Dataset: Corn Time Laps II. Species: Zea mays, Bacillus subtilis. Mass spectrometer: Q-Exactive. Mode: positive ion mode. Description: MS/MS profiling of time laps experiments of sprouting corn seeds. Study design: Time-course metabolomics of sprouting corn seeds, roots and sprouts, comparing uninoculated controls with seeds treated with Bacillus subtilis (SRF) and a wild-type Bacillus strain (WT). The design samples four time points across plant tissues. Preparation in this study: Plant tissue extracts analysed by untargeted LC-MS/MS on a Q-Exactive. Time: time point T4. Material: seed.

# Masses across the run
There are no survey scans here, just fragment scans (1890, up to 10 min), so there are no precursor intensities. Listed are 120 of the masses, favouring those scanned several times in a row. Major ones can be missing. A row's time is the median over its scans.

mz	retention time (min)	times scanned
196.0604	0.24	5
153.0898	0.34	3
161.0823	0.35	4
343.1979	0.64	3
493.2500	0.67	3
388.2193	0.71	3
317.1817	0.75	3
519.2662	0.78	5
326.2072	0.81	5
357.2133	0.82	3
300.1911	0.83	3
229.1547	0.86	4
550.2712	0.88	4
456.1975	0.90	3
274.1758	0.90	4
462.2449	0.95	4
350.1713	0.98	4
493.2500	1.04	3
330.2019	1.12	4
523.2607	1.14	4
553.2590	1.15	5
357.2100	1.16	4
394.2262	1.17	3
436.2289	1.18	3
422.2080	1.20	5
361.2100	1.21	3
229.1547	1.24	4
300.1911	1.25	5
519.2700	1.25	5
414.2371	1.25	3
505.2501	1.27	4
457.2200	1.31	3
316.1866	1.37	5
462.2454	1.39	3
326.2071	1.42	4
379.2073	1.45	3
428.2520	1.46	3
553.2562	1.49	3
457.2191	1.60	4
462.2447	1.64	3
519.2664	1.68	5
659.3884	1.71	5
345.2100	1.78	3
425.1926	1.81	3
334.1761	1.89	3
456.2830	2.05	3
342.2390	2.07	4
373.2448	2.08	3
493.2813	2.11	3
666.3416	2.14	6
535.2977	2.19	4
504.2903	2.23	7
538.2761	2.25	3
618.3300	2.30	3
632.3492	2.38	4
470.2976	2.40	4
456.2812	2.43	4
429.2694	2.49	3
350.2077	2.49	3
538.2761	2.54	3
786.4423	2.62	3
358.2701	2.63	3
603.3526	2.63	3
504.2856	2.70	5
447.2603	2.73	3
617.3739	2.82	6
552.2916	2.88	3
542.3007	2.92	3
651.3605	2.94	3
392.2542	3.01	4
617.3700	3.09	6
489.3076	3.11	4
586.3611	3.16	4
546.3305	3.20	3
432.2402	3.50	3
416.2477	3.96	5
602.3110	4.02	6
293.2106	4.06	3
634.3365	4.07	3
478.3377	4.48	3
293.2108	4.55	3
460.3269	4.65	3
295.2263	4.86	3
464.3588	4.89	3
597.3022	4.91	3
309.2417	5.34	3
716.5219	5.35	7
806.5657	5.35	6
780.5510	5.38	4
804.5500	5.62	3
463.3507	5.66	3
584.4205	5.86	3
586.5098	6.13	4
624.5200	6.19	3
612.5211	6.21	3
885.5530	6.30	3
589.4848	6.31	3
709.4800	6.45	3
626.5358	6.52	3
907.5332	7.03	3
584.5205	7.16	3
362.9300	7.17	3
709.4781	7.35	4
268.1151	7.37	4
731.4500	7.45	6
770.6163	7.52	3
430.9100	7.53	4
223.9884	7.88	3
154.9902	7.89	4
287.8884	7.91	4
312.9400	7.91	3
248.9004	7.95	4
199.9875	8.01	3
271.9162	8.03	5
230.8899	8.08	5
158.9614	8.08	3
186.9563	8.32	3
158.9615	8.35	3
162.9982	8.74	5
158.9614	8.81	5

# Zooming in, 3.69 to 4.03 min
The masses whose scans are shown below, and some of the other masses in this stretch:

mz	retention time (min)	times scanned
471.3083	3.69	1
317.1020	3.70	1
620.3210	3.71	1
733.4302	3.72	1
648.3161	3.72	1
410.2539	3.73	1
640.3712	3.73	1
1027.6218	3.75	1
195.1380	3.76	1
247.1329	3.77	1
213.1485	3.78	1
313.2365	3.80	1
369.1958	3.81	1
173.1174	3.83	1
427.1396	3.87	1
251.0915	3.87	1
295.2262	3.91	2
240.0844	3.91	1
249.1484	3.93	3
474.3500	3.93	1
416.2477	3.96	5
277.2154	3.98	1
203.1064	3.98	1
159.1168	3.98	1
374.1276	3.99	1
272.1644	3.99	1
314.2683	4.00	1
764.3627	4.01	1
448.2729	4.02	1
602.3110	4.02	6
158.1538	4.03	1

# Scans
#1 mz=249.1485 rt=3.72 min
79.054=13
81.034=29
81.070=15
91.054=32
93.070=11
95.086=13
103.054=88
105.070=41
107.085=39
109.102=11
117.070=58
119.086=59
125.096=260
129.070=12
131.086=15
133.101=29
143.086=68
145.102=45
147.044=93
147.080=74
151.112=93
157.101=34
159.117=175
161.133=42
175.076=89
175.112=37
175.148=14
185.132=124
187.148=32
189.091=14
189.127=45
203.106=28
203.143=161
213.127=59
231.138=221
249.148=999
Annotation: Ion C15H21O3+, likely [M+H]+ of C15H20O3; structure open.
Peaks: 249.148 precursor; 231.138 C15H19O2+ (loss of H2O); 213.127 C15H17O+ (loss of 2 H2O); 203.143 C14H19O+ (loss of CH2O2); 203.106 C13H15O2+ (loss of C2H6O); 189.127 C13H17O+ (loss of C2H4O2); 189.091 C12H13O2+ (loss of C3H8O); 187.148 C14H19+ (loss of CH2O3); 185.132 C14H17+ (loss of CH2O2 + H2O); 175.148 C13H19+ (loss of C2H2O3); 175.112 C12H15O+ (loss of C3H6O2); 175.076 C11H11O2+ (loss of C4H10O); 161.133 C12H17+ (loss of C3H4O3); 159.117 C12H15+ (loss of C3H6O3); 157.101 C12H13+ (loss of C3H8O3); 151.112 C10H15O+ (loss of C5H6O2); 147.080 C10H11O+; 147.044 C9H7O2+; 145.102 C11H13+; 143.086 C11H11+; 133.101 C10H13+; 131.086 C10H11+; 129.070 C10H9+; 125.096 C8H13O+; 119.086 C9H11+; 117.070 C9H9+; 109.102 C8H13+; 107.085 C8H11+; 105.070 C8H9+; 103.054 C8H7+; 95.086 C7H11+; 93.070 C7H9+; 91.054 C7H7+; 81.070 C6H9+; 81.034 C5H5O+; 79.054 C6H7+

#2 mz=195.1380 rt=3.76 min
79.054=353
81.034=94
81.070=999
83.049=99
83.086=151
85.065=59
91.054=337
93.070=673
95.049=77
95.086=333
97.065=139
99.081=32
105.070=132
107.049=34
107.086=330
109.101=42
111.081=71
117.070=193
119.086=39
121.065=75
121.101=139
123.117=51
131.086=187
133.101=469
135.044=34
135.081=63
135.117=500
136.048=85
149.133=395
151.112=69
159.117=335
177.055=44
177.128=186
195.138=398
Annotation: Composition C12H19O2+; not identified further.
Peaks: 195.138 precursor; 177.128 C12H17O+ (loss of H2O); 159.117 C12H15+ (loss of 2 H2O); 151.112 C10H15O+ (loss of C2H4O); 149.133 C11H17+ (loss of CH2O2); 135.117 C10H15+ (loss of C2H4O2); 135.081 C9H11O+ (loss of C3H8O); 133.101 C10H13+ (loss of C2H6O2); 131.086 C10H11+; 123.117 C9H15+ (loss of C3H4O2); 121.101 C9H13+ (loss of C3H6O2); 121.065 C8H9O+ (loss of C4H10O); 117.070 C9H9+; 111.081 C7H11O+ (loss of C5H8O); 109.101 C8H13+ (loss of C4H6O2); 107.086 C8H11+ (loss of C4H8O2); 105.070 C8H9+ (loss of C4H10O2); 97.065 C6H9O+ (loss of C6H10O); 95.086 C7H11+; 95.049 C6H7O+; 93.070 C7H9+; 91.054 C7H7+; 85.065 C5H9O+; 83.086 C6H11+; 83.049 C5H7O+; 81.070 C6H9+; 81.034 C5H5O+; 79.054 C6H7+

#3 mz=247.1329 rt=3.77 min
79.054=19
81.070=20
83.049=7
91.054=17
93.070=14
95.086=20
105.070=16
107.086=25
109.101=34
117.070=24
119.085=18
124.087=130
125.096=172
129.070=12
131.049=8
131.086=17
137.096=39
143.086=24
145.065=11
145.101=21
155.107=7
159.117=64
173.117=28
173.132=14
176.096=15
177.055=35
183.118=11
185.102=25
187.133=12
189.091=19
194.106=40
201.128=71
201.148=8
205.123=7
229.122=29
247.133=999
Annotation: Ion C15H19O3+, likely [M+H]+ of C15H18O3; structure open.
Peaks: 247.133 precursor; 229.122 C15H17O2+ (loss of H2O); 205.123 C13H17O2+ (loss of C2H2O); 201.128 C14H17O+ (loss of CH2O2); 189.091 C12H13O2+ (loss of C3H6O); 183.118 C14H15+ (loss of CH2O2 + H2O); 177.055 C10H9O3+ (loss of C5H10); 173.132 C13H17+ (loss of C2H2O3); 159.117 C12H15+ (loss of C3H4O3); 155.107 C9H15O2+ (loss of C6H4O); 145.101 C11H13+; 145.065 C10H9O+; 143.086 C11H11+; 137.096 C9H13O+; 131.086 C10H11+; 131.049 C9H7O+; 129.070 C10H9+; 125.096 C8H13O+; 119.085 C9H11+; 117.070 C9H9+; 109.101 C8H13+; 107.086 C8H11+; 105.070 C8H9+; 95.086 C7H11+; 93.070 C7H9+; 91.054 C7H7+; 83.049 C5H7O+; 81.070 C6H9+; 79.054 C6H7+

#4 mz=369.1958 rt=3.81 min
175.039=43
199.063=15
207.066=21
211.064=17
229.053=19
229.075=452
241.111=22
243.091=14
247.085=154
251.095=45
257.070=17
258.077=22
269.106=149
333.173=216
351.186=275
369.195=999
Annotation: Mass differences fit H2O to 351.186. Tentative formulas, best first: C17H29N4O3S+, score 0.17.

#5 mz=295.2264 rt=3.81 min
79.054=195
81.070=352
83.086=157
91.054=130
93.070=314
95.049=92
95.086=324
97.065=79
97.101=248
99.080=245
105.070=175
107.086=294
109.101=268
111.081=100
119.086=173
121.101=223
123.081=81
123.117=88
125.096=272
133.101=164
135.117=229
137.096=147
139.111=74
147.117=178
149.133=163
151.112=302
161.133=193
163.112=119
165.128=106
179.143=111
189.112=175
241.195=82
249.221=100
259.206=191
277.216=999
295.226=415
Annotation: Composition C18H31O3+; not identified further. Possibly formed in the source.
Peaks: 295.226 precursor; 277.216 C18H29O2+ (loss of H2O); 259.206 C18H27O+ (loss of 2 H2O); 249.221 C17H29O+ (loss of CH2O2); 241.195 C18H25+ (loss of 3 H2O); 179.143 C12H19O+; 165.128 C11H17O+; 163.112 C11H15O+; 161.133 C12H17+; 151.112 C10H15O+; 149.133 C11H17+; 147.117 C11H15+; 139.111 C9H15O+; 137.096 C9H13O+; 135.117 C10H15+; 133.101 C10H13+; 125.096 C8H13O+; 123.117 C9H15+; 123.081 C8H11O+; 121.101 C9H13+; 119.086 C9H11+; 111.081 C7H11O+; 109.101 C8H13+; 107.086 C8H11+; 105.070 C8H9+; 99.080 C6H11O+; 97.101 C7H13+; 97.065 C6H9O+; 95.086 C7H11+; 95.049 C6H7O+; 93.070 C7H9+; 91.054 C7H7+; 83.086 C6H11+; 81.070 C6H9+; 79.054 C6H7+

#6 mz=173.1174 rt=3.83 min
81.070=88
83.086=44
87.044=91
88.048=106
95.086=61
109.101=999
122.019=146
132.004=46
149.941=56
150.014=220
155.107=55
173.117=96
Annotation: Ion C9H17O3+, likely [M+H]+ of C9H16O3; structure open.
Candidates for C9H16O3 [M+H]+, with the chance of each: FA 9:1+1O, O=CCCCCCCCC(=O)O, p=0.11; 8-oxo-nonanoic acid, CC(=O)CCCCCCC(=O)O, p=0.09; not listed, p=0.80
Peaks: 173.117 precursor; 155.107 C9H15O2+ (loss of H2O); 109.101 C8H13+ (loss of CH2O2 + H2O); 95.086 C7H11+ (loss of C2H6O3); 87.044 C4H7O2+ (loss of C5H10O); 83.086 C6H11+ (loss of C3H6O3); 81.070 C6H9+ (loss of C3H8O3)

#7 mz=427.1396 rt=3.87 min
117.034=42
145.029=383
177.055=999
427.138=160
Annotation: Tentative composition C23H23O8+.
Candidates, with the chance of each: Diferuloyl glycerol, COc1cc(C=CC(=O)OCC(O)COC(=O)C=Cc2ccc(O)c(OC)c2)ccc1O as [M+H-H2O]+, p=0.24; COc1cc(C=CC(=O)C(CC(=O)O)=C(O)C=Cc2ccc(O)c(OC)c2)ccc1O as [M+H]+, p=0.05; 1,2-diferuloyl-glycerol, COc1cc(C=CC(=O)OCC(CO)OC(=O)C=Cc2ccc(O)c(OC)c2)ccc1O as [M+H-H2O]+, p=0.04; not listed, p=0.67
Peaks: 427.138 precursor; 177.055 C10H9O3+; 145.029 C9H5O2+; 117.034 C8H5O+

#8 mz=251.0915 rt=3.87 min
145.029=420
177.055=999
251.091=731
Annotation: Ion C13H15O5+, likely [M+H]+ of C13H14O5; structure open.
Peaks: 251.091 precursor; 177.055 C10H9O3+ (loss of C3H6O2); 145.029 C9H5O2+

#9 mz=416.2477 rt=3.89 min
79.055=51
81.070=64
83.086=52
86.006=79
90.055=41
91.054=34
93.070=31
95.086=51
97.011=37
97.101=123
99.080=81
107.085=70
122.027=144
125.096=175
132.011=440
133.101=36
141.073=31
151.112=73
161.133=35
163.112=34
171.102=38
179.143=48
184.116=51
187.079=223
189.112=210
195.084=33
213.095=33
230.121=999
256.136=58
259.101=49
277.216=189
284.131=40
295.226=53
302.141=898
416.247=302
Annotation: Tentative composition C21H38NO5S+. A better scan would help confirm this.
Peaks: 416.247 precursor; 302.141 C14H24NO4S+; 295.226 C18H31O3+; 277.216 C18H29O2+; 259.101 C12H19O4S+; 256.136 C13H22NO2S+; 230.121 C11H20NO2S+; 189.112 C9H17O4+; 187.079 C9H15O2S+; 184.116 C10H18NS+; 179.143 C12H19O+; 151.112 C10H15O+; 132.011 C4H6NO2S+; 125.096 C8H13O+; 122.027 C3H8NO2S+; 107.085 C8H11+; 99.080 C6H11O+; 97.101 C7H13+; 95.086 C7H11+; 90.055 C3H8NO2+; 86.006 C3H4NS+; 83.086 C6H11+; 81.070 C6H9+; 79.055 C6H7+

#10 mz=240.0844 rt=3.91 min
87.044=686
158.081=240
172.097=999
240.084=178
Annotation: Ion C9H15NNaO5+, likely [M+Na]+ of C9H15NO5; structure open. Class: Carboxylic acids and derivatives. This ion alone may not settle the call.
Peaks: 240.084 precursor; 172.097 C8H14NO3+ (loss of CHNaO2); 158.081 C7H12NO3+ (loss of C2H3NaO2); 87.044 C4H7O2+

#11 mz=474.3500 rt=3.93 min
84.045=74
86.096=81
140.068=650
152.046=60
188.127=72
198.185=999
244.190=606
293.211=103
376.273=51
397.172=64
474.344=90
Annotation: By mass alone: 86.096 C5H12N+, 84.045 C4H6NO+.

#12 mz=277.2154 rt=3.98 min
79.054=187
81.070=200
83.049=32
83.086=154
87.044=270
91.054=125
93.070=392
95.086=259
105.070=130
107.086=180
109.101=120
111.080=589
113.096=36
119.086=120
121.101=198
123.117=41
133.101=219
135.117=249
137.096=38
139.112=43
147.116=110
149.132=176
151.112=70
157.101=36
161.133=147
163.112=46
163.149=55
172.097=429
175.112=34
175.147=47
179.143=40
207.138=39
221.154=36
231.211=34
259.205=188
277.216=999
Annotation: Composition C18H29O2+; not identified further. Possibly formed in the source.
Peaks: 277.216 precursor; 259.205 C18H27O+ (loss of H2O); 231.211 C17H27+ (loss of CH2O2); 221.154 C14H21O2+ (loss of C4H8); 207.138 C13H19O2+ (loss of C5H10); 179.143 C12H19O+ (loss of C6H10O); 175.112 C12H15O+; 163.149 C12H19+; 163.112 C11H15O+; 161.133 C12H17+; 151.112 C10H15O+; 149.132 C11H17+; 147.116 C11H15+; 139.112 C9H15O+; 137.096 C9H13O+; 135.117 C10H15+; 133.101 C10H13+; 123.117 C9H15+; 121.101 C9H13+; 119.086 C9H11+; 113.096 C7H13O+; 111.080 C7H11O+; 109.101 C8H13+; 107.086 C8H11+; 105.070 C8H9+; 95.086 C7H11+; 93.070 C7H9+; 91.054 C7H7+; 87.044 C4H7O2+; 83.086 C6H11+; 83.049 C5H7O+; 81.070 C6H9+; 79.054 C6H7+

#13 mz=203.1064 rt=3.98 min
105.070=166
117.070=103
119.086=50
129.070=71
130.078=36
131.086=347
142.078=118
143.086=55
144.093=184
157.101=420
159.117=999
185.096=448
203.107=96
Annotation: Composition C13H15O2+; not identified further.
Peaks: 203.107 precursor; 185.096 C13H13O+ (loss of H2O); 159.117 C12H15+ (loss of CO2); 157.101 C12H13+ (loss of CH2O2); 144.093 C11H12+•; 143.086 C11H11+ (loss of C2H4O2); 142.078 C11H10+•; 131.086 C10H11+ (loss of C3H4O2); 129.070 C10H9+ (loss of C3H6O2); 119.086 C9H11+ (loss of C4H4O2); 117.070 C9H9+ (loss of C4H6O2); 105.070 C8H9+ (loss of C5H6O2)

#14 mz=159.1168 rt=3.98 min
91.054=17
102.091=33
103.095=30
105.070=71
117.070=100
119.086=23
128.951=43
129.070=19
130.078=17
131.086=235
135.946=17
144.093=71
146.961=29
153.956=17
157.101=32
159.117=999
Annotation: Composition C12H15+; not identified further.
Peaks: 159.117 precursor; 144.093 C11H12+•; 131.086 C10H11+ (loss of C2H4); 129.070 C10H9+ (loss of C2H6); 119.086 C9H11+ (loss of C3H4); 117.070 C9H9+ (loss of C3H6); 105.070 C8H9+ (loss of C4H6); 91.054 C7H7+ (loss of C5H8)

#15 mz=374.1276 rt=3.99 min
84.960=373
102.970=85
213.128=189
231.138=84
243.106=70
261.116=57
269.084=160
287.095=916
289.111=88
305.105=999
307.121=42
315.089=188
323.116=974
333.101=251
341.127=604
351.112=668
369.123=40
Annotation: Reads as metal adduct ion.

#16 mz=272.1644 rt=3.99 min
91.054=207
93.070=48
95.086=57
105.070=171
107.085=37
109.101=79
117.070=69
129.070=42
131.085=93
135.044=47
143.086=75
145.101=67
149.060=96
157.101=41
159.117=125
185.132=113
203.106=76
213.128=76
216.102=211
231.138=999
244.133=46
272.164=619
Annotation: Composition C17H22NO2+; not identified further.
Peaks: 272.164 precursor; 244.133 C15H18NO2+ (loss of C2H4); 231.138 C15H19O2+ (loss of C2H3N); 216.102 C13H14NO2+ (loss of C4H8); 213.128 C15H17O+ (loss of C2H5NO); 203.106 C13H15O2+ (loss of C4H7N); 185.132 C14H17+ (loss of C3H5NO2); 159.117 C12H15+; 157.101 C12H13+; 149.060 C9H9O2+; 145.101 C11H13+; 143.086 C11H11+; 135.044 C8H7O2+; 131.085 C10H11+; 129.070 C10H9+; 117.070 C9H9+; 109.101 C8H13+; 105.070 C8H9+; 95.086 C7H11+; 93.070 C7H9+; 91.054 C7H7+

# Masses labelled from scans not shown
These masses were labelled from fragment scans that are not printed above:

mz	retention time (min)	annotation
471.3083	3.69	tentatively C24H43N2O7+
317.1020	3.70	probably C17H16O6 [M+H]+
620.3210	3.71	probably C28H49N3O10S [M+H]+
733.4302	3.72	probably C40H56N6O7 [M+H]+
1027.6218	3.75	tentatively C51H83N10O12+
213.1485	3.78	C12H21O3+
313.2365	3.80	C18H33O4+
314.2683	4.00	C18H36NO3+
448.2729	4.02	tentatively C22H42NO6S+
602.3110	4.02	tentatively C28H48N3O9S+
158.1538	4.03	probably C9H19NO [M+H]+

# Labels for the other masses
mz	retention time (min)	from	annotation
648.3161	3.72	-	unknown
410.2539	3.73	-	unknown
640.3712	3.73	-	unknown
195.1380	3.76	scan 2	C12H19O2+
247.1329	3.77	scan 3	probably C15H18O3 [M+H]+
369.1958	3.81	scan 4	unknown
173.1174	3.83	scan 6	probably C9H16O3 [M+H]+
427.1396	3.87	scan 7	tentatively C23H23O8+
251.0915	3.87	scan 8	probably C13H14O5 [M+H]+
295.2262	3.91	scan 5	C18H31O3+
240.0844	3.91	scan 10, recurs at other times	probably C9H15NO5 [M+Na]+ (perhaps background, or a peak's tail)
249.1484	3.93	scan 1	probably C15H20O3 [M+H]+
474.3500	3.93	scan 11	unknown
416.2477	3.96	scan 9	tentatively C21H38NO5S+
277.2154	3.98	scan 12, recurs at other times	C18H29O2+ (perhaps background, or a peak's tail)
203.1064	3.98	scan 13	C13H15O2+
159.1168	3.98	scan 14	C12H15+
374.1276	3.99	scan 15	probably a metal adduct ion
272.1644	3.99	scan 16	C17H22NO2+
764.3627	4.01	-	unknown